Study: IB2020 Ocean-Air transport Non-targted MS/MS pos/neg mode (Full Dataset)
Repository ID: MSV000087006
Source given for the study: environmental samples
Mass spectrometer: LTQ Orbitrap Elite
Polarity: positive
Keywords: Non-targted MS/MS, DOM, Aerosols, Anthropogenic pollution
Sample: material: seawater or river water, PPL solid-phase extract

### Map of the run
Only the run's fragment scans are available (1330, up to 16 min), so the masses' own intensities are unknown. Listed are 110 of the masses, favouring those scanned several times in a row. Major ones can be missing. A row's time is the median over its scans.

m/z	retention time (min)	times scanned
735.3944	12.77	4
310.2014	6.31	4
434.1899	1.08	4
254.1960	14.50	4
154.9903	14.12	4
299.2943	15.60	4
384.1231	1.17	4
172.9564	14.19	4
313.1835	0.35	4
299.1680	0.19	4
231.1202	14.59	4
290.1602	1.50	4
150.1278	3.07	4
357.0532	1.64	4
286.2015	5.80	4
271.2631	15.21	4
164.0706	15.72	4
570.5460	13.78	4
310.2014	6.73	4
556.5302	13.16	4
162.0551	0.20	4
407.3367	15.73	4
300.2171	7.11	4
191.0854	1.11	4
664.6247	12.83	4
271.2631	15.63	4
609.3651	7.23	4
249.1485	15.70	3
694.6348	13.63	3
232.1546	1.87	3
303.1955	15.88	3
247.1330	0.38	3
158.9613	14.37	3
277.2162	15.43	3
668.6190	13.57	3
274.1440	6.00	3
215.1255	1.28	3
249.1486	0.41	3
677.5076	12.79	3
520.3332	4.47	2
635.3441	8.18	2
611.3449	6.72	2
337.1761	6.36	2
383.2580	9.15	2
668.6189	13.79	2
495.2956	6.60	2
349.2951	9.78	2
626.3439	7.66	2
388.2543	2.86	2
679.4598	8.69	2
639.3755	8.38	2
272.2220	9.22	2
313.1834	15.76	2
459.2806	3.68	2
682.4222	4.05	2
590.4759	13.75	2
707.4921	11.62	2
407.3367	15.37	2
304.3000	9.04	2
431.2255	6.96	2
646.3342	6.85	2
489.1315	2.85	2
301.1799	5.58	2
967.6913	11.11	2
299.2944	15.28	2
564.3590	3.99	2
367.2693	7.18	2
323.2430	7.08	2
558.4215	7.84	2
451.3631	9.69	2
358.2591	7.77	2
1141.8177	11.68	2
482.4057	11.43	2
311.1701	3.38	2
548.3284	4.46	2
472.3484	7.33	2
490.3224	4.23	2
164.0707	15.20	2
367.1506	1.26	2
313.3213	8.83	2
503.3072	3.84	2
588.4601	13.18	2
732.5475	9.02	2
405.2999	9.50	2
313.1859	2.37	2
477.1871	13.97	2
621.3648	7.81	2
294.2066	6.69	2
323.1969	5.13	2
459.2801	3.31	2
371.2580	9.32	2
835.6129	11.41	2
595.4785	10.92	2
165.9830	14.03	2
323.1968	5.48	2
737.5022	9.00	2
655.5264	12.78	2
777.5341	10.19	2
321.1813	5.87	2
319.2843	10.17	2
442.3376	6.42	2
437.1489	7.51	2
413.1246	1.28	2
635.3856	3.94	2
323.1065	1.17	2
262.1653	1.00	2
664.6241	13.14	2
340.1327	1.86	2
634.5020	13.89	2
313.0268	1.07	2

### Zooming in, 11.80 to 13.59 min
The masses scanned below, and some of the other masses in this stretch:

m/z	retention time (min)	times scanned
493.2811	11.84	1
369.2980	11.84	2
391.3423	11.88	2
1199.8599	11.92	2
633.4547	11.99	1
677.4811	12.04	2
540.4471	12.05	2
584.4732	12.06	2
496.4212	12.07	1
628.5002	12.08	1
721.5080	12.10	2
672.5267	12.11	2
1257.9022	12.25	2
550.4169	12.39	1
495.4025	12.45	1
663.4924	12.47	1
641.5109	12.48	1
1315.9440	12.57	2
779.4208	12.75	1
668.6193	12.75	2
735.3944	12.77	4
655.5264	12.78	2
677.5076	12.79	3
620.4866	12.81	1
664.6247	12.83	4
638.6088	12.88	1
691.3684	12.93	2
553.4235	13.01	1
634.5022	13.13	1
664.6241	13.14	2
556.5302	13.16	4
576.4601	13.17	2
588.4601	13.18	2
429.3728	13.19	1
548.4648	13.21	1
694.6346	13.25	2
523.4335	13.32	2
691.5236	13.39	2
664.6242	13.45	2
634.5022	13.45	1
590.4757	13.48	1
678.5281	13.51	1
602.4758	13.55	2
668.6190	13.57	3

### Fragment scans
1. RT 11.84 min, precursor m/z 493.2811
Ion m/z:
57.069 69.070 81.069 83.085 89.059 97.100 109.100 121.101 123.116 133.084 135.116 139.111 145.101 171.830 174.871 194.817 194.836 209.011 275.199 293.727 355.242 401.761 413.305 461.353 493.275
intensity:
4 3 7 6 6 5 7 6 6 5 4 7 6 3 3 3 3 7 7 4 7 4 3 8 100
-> Best ion formula, uncertain: C22H46NaO8S+. A better scan would help confirm this. Estimated probability 0.68.
Annotated peaks:
  57.069: C4H9+
  69.070: C5H9+
  81.069: C6H9+
  83.085: C6H11+
  89.059: C4H9O2+
  97.100: C7H13+
  109.100: C8H13+
  121.101: C9H13+
  123.116: C9H15+
  135.116: C10H15+
  139.111: C9H15O+
  145.101: C11H13+
  209.011: C6H9O6S+
  493.275: C22H46NaO8S+ (precursor)

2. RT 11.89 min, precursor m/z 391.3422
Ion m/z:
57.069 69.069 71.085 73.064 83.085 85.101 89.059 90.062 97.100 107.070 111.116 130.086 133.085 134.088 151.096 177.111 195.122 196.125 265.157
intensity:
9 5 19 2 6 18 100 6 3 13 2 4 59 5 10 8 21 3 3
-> [M+H]+ of C22H46O5; a weak lead is 2-[2-[2-(2-tetradecoxyethoxy)ethoxy]ethoxy]ethanol, CCCCCCCCCCCCCCOCCOCCOCCOCCO or something close to it. Estimated probability 0.63. Class: Organooxygen compounds.
Annotated peaks:
  57.069: C4H9+
  69.069: C5H9+
  71.085: C5H11+
  83.085: C6H11+
  85.101: C6H13+
  107.070: C4H11O3+
  151.096: C6H15O4+
  195.122: C8H19O5+ loss of C14H28

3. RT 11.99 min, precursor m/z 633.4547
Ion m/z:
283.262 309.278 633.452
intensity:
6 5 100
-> Best ion formula, uncertain: C32H66NaO10+. This ion alone may not settle the call. Estimated probability 0.71.
Annotated peaks:
  283.262: C18H35O2+
  309.278: C20H37O2+
  633.452: C32H66NaO10+ (precursor)

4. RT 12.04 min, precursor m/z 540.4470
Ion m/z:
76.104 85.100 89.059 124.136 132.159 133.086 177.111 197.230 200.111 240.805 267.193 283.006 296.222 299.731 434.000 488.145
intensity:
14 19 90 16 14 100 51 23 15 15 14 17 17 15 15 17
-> [M+NH4]+ of C28H58O8; a weak lead is CCCCCCCCCCCCCCOCCOCCOCCOCCOCCOCCOCCO or something close to it. Estimated probability 0.50. Class: Organooxygen compounds.
Annotated peaks:
  85.100: C6H13+
Candidates for C28H58O8 [M+NH4]+, with the chance of each:
  CCCCCCCCCCCCCCOCCOCCOCCOCCOCCOCCOCCO (0.34)
  none of these (0.66)

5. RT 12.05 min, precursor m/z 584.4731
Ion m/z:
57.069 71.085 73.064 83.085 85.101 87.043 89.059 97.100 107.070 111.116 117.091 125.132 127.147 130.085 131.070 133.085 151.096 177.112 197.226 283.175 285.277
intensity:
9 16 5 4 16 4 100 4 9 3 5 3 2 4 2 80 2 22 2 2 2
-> [M+NH4]+ of C30H62O9; a weak lead is CCCCCCCCCCCCCCOCCOCCOCCOCCOCCOCCOCCOCCO or something close to it. Estimated probability 0.63. Class: Organooxygen compounds.
Annotated peaks:
  57.069: C4H9+
  71.085: C5H11+
  73.064: C4H9O+
  83.085: C6H11+
  85.101: C6H13+
  87.043: C4H7O2+
  89.059: C4H9O2+
  97.100: C7H13+
  107.070: C4H11O3+
  117.091: C6H13O2+
  133.085: C6H13O3+
  177.112: C8H17O4+

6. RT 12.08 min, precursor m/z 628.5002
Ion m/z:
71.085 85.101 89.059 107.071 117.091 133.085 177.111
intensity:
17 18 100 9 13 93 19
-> Likely formula C32H66O10 ([M+NH4]+, ion C32H70NO10+). Estimated probability 0.95. Class: Organooxygen compounds.
Annotated peaks:
  71.085: C5H11+
  85.101: C6H13+
  89.059: C4H9O2+
  107.071: C4H11O3+
  117.091: C6H13O2+
  133.085: C6H13O3+
  177.111: C8H17O4+

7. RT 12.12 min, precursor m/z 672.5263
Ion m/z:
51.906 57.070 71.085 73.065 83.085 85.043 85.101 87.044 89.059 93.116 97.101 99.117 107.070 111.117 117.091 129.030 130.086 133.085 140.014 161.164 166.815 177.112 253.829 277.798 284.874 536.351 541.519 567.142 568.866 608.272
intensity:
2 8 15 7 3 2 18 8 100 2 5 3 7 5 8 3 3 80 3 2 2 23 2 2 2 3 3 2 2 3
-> [M+NH4]+ of C34H70O11; a weak lead is CCCCCCCCCCCCCCOCCOCCOCCOCCOCCOCCOCCOCCOCCOCCO or something close to it. Estimated probability 0.53. Class: Organooxygen compounds.
Annotated peaks:
  57.070: C4H9+
  71.085: C5H11+
  73.065: C4H9O+
  85.101: C6H13+
  87.044: C4H7O2+
  89.059: C4H9O2+
  97.101: C7H13+
  107.070: C4H11O3+
  111.117: C8H15+
  117.091: C6H13O2+
  133.085: C6H13O3+
  177.112: C8H17O4+
Candidates for C34H70O11 [M+NH4]+, with the chance of each:
  CCCCCCCCCCCCCCOCCOCCOCCOCCOCCOCCOCCOCCOCCOCCO (0.35)
  none of these (0.65)

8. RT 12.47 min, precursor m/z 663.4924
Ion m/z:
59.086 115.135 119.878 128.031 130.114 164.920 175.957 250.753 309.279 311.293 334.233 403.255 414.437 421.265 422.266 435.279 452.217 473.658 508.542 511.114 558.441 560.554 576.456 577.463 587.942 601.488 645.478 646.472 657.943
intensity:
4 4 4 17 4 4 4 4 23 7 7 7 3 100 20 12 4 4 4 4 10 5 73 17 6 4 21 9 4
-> Likely formula C36H68N2O7 ([M+Na]+, ion C36H68N2NaO7+). Estimated probability 0.94. Class: Carboxylic acids and derivatives.
Annotated peaks:
  128.031: C3H7NNaO3+
  309.279: C20H37O2+
  311.293: C20H39O2+
  334.233: C18H33NNaO3+
  403.255: C21H36N2NaO4+
  421.265: C21H38N2NaO5+
  576.456: C33H63NNaO5+ loss of C3H5NO2
  645.478: C36H66N2NaO6+ loss of H2O
Candidates for C36H68N2O7 [M+Na]+, with the chance of each:
  CC(C)CCCCCCCCCCCC(=O)OC(CCCCCCCCCCC(C)C)CC(=O)NCC(=O)NC(CO)C(=O)O (0.15)
  CC(C)CCCCCCCCCCCC(CC(=O)NCC(=O)NC(CO)C(=O)O)OC(=O)CCCCCCCCCCC(C)C (in silico) (0.06)
  Topostin D (D640), CCCCCCCCCCCCCC(CC(=O)NCC(=O)NC(CO)C(=O)O)OC(=O)CCCCCCCCCCCC(C)C (0.05)
  NAGlySer 15:0/16:0, CCCCCCCCCCCCCCC(=O)OC(CCCCCCCC)CCCCCCC(=O)NCC(=O)NC(CO)C(=O)O (0.05)
  CCCCCCCCCCCCCC(=O)OC(CCCCCCCC)CCCCCCCC(=O)NCC(=O)NC(CO)C(=O)O (0.04)
  none of these (0.65)

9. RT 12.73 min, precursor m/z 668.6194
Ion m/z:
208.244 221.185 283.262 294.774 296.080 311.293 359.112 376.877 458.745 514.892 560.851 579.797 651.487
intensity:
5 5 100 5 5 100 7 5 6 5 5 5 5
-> Ion formula C41H82NO5+; adduct and structure open. Estimated probability 0.98.
Annotated peaks:
  283.262: C18H35O2+
  311.293: C20H39O2+

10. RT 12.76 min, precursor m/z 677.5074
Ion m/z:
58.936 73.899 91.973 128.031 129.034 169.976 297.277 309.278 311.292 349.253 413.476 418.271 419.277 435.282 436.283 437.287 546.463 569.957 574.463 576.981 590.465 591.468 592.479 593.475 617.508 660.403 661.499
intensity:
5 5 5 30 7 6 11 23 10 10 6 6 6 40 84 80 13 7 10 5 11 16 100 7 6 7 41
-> Likely formula C37H70N2O7 ([M+Na]+, ion C37H70N2NaO7+). Estimated probability 0.94. Class: Carboxylic acids and derivatives.
Annotated peaks:
  128.031: C3H7NNaO3+
  297.277: C19H37O2+
  309.278: C20H37O2+
  311.292: C20H39O2+
  419.277: C23H40NaO5+
  435.282: C22H40N2NaO5+
  574.463: C32H64NO7+ loss of C5H6NNa
  590.465: C35H62N2O5+•
  591.468: C33H64N2NaO5+ loss of C4H6O2
  592.479: C35H64N2O5+•
Candidates for C37H70N2O7 [M+Na]+, with the chance of each:
  CC(C)CCCCCCCCCCCC(=O)OC(CCCCCCCCCCCC(C)C)CC(=O)NCC(=O)NC(CO)C(=O)O (0.49)
  NAGlySer 15:0/17:0, CCCCCCCCCCCCCCC(=O)OC(CCCCCCCC)CCCCCCCC(=O)NCC(=O)NC(CO)C(=O)O (0.08)
  CCCC(C)CCCCCCCCCC(CC(=O)NCC(=O)NC(CO)C(=O)O)OC(=O)CCCCCCCCCCCC(C)C (0.04)
  none of these (0.39)

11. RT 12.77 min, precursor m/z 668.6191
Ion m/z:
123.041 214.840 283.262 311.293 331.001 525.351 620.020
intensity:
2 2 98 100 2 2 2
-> Best ion formula, uncertain: C41H82NO5+. Estimated probability 0.87.
Annotated peaks:
  283.262: C18H35O2+
  311.293: C20H39O2+

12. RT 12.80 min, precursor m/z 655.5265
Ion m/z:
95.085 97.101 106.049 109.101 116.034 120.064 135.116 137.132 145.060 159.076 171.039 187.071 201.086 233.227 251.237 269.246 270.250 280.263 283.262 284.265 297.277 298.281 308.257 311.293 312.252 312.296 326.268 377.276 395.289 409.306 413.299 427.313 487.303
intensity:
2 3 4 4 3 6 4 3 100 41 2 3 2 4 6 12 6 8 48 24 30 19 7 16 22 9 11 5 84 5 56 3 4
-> Comes out with scan 10, and the two masses fit one molecule, C37H70N2O7, as [M+Na]+ there and [M+H]+ here. [M+H]+ of C37H70N2O7; a weak lead is CC(C)CCCCCCCCCCCC(=O)OC(CCCCCCCCCCCC(C)C)CC(=O)NCC(=O)NC(CO)C(=O)O or something close to it. Estimated probability 0.52. Class: Carboxylic acids and derivatives.
Annotated peaks:
  109.101: C8H13+
  120.064: C4H10NO3+
  145.060: C5H9N2O3+
  159.076: C6H11N2O3+
  251.237: C17H31O+
  269.246: C17H33O2+
  280.263: C18H34NO+
  283.262: C18H35O2+
  297.277: C19H37O2+
  308.257: C19H34NO2+
  311.293: C20H39O2+
  312.252: C18H34NO3+
  326.268: C19H36NO3+
  395.289: C22H39N2O4+
  409.306: C23H41N2O4+
  413.299: C22H41N2O5+
Candidates for C37H70N2O7 [M+H]+, with the chance of each:
  CC(C)CCCCCCCCCCCC(=O)OC(CCCCCCCCCCCC(C)C)CC(=O)NCC(=O)NC(CO)C(=O)O (0.29)
  NAGlySer 15:0/17:0, CCCCCCCCCCCCCCC(=O)OC(CCCCCCCC)CCCCCCCC(=O)NCC(=O)NC(CO)C(=O)O (0.06)
  none of these (0.65)

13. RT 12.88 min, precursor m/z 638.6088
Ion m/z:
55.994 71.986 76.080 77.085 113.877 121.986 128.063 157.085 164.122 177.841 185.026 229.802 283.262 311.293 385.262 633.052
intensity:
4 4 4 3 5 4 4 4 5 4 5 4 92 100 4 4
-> Best ion formula, uncertain: C40H80NO4+. Estimated probability 0.87.
Annotated peaks:
  283.262: C18H35O2+
  311.293: C20H39O2+

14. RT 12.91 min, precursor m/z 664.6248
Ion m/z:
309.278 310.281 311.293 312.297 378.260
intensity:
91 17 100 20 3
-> Best ion formula, uncertain: C42H82NO4+. A better scan would help confirm this. Estimated probability 0.72.
Annotated peaks:
  309.278: C20H37O2+
  311.293: C20H39O2+

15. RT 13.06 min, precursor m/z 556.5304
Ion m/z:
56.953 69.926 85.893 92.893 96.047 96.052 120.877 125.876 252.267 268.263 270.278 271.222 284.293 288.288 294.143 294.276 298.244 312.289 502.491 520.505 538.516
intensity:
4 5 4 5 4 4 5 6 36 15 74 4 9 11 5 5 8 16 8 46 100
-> Likely formula C34H69NO4 ([M+H]+, ion C34H70NO4+). Estimated probability 0.94. Class: Sphingolipids.
Annotated peaks:
  252.267: C17H34N+
  268.263: C17H34NO+
  270.278: C17H36NO+
  284.293: C18H38NO+
  288.288: C17H38NO2+
  312.289: C19H38NO2+
  520.505: C34H66NO2+ loss of 2 H2O
  538.516: C34H68NO3+ loss of H2O

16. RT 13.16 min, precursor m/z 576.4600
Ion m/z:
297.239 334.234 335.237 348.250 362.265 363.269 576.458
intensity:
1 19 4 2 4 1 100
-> Likely formula C33H63NO5 ([M+Na]+, ion C33H63NNaO5+). Estimated probability 0.99. Class: Carboxylic acids and derivatives.
Annotated peaks:
  334.234: C18H33NNaO3+
  348.250: C19H35NNaO3+
  362.265: C20H37NNaO3+
  576.458: C33H63NNaO5+ (precursor)
Candidates for C33H63NO5 [M+Na]+, with the chance of each:
  Topostin B-553, CCCCCCCCCCCCCC(CC(=O)NCC(=O)O)OC(=O)CCCCCCCCCCCC(C)C (0.29)
  NAGly 15:0/16:0, CCCCCCCCCCCCCCC(=O)OC(CCCCCCCC)CCCCCCC(=O)NCC(=O)O (0.26)
  CC(C)CCCCCCCCCCCC(=O)OC(CCCCCCCCCCC(C)C)CC(=O)NCC(=O)O (0.08)
  CC(C)CCCCCCCCCCCC(CC(=O)NCC(=O)O)OC(=O)CCCCCCCCCCC(C)C (0.05)
  none of these (0.32)

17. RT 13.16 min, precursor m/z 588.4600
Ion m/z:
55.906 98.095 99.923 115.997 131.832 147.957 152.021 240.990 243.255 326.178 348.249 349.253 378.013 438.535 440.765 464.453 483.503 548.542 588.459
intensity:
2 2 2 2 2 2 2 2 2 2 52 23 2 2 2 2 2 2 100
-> Best ion formula, uncertain: C34H63NNaO5+. Estimated probability 0.62.
Annotated peaks:
  98.095: C6H12N+
  115.997: C3H2NO4+
  348.249: C19H35NNaO3+
  588.459: C34H63NNaO5+ (precursor)
Candidates for C34H63NO5 [M+Na]+, with the chance of each:
  CC(C)CCCCCCCC=CCCC(=O)OC(CCCCCCCCCCCC(C)C)CC(=O)NCC(=O)O (0.43)
  none of these (0.57)

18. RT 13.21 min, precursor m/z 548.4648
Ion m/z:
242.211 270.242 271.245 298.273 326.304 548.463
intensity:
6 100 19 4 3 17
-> Likely formula C32H63NO4 ([M+Na]+, ion C32H63NNaO4+). Estimated probability 0.78. Class: Fatty Acyls. This ion alone may not settle the call.
Annotated peaks:
  242.211: C14H28NO2+
  270.242: C16H32NO2+
  298.273: C18H36NO2+
  548.463: C32H63NNaO4+ (precursor)

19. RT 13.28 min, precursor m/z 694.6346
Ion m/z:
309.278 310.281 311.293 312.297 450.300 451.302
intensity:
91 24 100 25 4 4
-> Best ion formula, uncertain: C43H84NO5+. Estimated probability 0.59.
Annotated peaks:
  309.278: C20H37O2+
  311.293: C20H39O2+
Candidates for C43H84NO5 [M]+, with the chance of each:
  CCCCCCCCC=CCCCCCCCC(=O)OCC[N+](C)(CCO)CCOC(=O)CCCCCCCCCCCCCCCCC (0.48)
  none of these (0.52)

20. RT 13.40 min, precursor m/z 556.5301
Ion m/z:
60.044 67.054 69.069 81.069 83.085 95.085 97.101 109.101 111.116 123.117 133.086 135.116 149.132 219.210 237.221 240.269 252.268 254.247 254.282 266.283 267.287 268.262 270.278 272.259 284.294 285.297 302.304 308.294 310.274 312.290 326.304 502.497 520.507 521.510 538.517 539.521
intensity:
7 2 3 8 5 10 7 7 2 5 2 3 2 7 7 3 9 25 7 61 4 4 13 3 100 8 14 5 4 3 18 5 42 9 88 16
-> Probably Cer 34:0;O3, C34H69NO4, as [M+H]+. Estimated probability 0.89.
Annotated peaks:
  60.044: C2H6NO+
  81.069: C6H9+
  83.085: C6H11+
  95.085: C7H11+
  97.101: C7H13+
  109.101: C8H13+
  123.117: C9H15+
  219.210: C16H27+
  237.221: C16H29O+
  252.268: C17H34N+
  254.247: C16H32NO+
  254.282: C17H36N+
  266.283: C18H36N+
  268.262: C17H34NO+
  270.278: C17H36NO+
  284.294: C18H38NO+
  302.304: C18H40NO2+
  326.304: C20H40NO2+
  502.497: C34H64NO+ loss of 3 H2O
  520.507: C34H66NO2+ loss of 2 H2O
  538.517: C34H68NO3+ loss of H2O

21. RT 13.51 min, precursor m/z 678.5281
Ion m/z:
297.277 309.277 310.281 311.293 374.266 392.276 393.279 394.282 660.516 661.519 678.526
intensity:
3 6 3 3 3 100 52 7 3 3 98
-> Likely formula C38H73NO7 ([M+Na]+, ion C38H73NNaO7+). Estimated probability 0.76.
Annotated peaks:
  309.277: C20H37O2+
  392.276: C21H39NNaO4+
  678.526: C38H73NNaO7+ (precursor)

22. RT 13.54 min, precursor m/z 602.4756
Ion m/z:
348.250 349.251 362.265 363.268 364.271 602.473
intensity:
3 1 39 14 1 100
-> Likely formula C35H65NO5 ([M+Na]+, ion C35H65NNaO5+). Estimated probability 0.99. Class: Carboxylic acids and derivatives.
Annotated peaks:
  348.250: C19H35NNaO3+
  362.265: C20H37NNaO3+
  602.473: C35H65NNaO5+ (precursor)
Candidates for C35H65NO5 [M+Na]+, with the chance of each:
  COC(=O)CNC(=O)CC(CCCCCCCCCCCC(C)C)OC(=O)CCC=CCCCCCCCC(C)C (0.13)
  2-[9-[(Z)-pentadec-9-enoyl]oxyoctadecanoylamino]acetic acid, CCCCCC=CCCCCCCCC(=O)OC(CCCCCCCCC)CCCCCCCC(=O)NCC(=O)O (0.12)
  CC(C)CCCCCCCC=CCCC(=O)OC(CCCCCCCCCCCCC(C)C)CC(=O)NCC(=O)O (in silico) (0.07)
  none of these (0.68)

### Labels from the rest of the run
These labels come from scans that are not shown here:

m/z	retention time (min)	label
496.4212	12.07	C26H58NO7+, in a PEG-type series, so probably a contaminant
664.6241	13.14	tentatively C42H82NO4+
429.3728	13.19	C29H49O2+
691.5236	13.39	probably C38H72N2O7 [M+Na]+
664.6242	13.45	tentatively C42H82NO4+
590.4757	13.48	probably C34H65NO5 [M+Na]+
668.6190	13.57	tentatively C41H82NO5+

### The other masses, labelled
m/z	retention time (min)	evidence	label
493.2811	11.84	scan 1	tentatively C22H46NaO8S+
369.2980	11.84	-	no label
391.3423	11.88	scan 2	tentatively 2-[2-[2-(2-tetradecoxyethoxy)ethoxy]ethoxy]ethanol or an isomer, C22H46O5 [M+H]+, usually a lab contaminant
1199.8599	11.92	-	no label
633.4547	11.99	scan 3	tentatively C32H66NaO10+
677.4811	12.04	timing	probably [M+Na]+ of the molecule that gives 672.5267 (C34H70O11), usually a lab contaminant
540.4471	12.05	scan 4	tentatively CCCCCCCCCCCCCCOCCOCCOCCOCCOCCOCCOCCO or an isomer, C28H58O8 [M+NH4]+, usually a lab contaminant
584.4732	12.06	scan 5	tentatively CCCCCCCCCCCCCCOCCOCCOCCOCCOCCOCCOCCOCCO or an isomer, C30H62O9 [M+NH4]+, usually a lab contaminant
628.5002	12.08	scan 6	probably C32H66O10 [M+NH4]+, in a PEG-type series, so probably a contaminant
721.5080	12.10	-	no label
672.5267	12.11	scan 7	tentatively CCCCCCCCCCCCCCOCCOCCOCCOCCOCCOCCOCCOCCOCCOCCO or an isomer, C34H70O11 [M+NH4]+, usually a lab contaminant
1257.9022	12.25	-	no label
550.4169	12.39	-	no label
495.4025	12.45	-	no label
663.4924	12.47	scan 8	probably C36H68N2O7 [M+Na]+
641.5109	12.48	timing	probably [M+H]+ of the molecule that gives 663.4924 (C36H68N2O7)
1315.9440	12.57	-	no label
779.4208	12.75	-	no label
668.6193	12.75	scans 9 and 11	C41H82NO5+
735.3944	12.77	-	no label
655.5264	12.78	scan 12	tentatively CC(C)CCCCCCCCCCCC(=O)OC(CCCCCCCCCCCC(C)C)CC(=O)NCC(=O)NC(CO)C(=O)O or an isomer, C37H70N2O7 [M+H]+
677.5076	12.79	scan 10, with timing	probably [M+Na]+ of the molecule that gives 655.5264 (C37H70N2O7)
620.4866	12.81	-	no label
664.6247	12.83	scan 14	tentatively C42H82NO4+
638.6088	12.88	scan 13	tentatively C40H80NO4+
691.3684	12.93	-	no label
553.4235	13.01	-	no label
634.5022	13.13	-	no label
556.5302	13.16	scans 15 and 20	likely Cer 34:0;O3, C34H69NO4 [M+H]+
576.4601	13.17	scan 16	probably C33H63NO5 [M+Na]+
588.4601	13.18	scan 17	tentatively C34H63NNaO5+
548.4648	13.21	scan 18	probably C32H63NO4 [M+Na]+
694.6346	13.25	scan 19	tentatively C43H84NO5+
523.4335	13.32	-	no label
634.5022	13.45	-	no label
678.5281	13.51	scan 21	probably C38H73NO7 [M+Na]+
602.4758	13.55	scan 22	probably C35H65NO5 [M+Na]+

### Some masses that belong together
- At 12.11 min, 2 masses probably come from one molecule, tentatively CCCCCCCCCCCCCCOCCOCCOCCOCCOCCOCCOCCOCCOCCOCCO or an isomer (C34H70O11), usually a lab contaminant: 672.5267 [M+NH4]+ and 677.4811 [M+Na]+.
- At 12.47 min, 2 masses probably come from one molecule, C36H68N2O7: 663.4924 [M+Na]+ and 641.5109 [M+H]+.
- At 12.78 min, 2 masses probably come from one molecule, tentatively CC(C)CCCCCCCCCCCC(=O)OC(CCCCCCCCCCCC(C)C)CC(=O)NCC(=O)NC(CO)C(=O)O or an isomer (C37H70N2O7): 655.5264 [M+H]+ and 677.5076 [M+Na]+.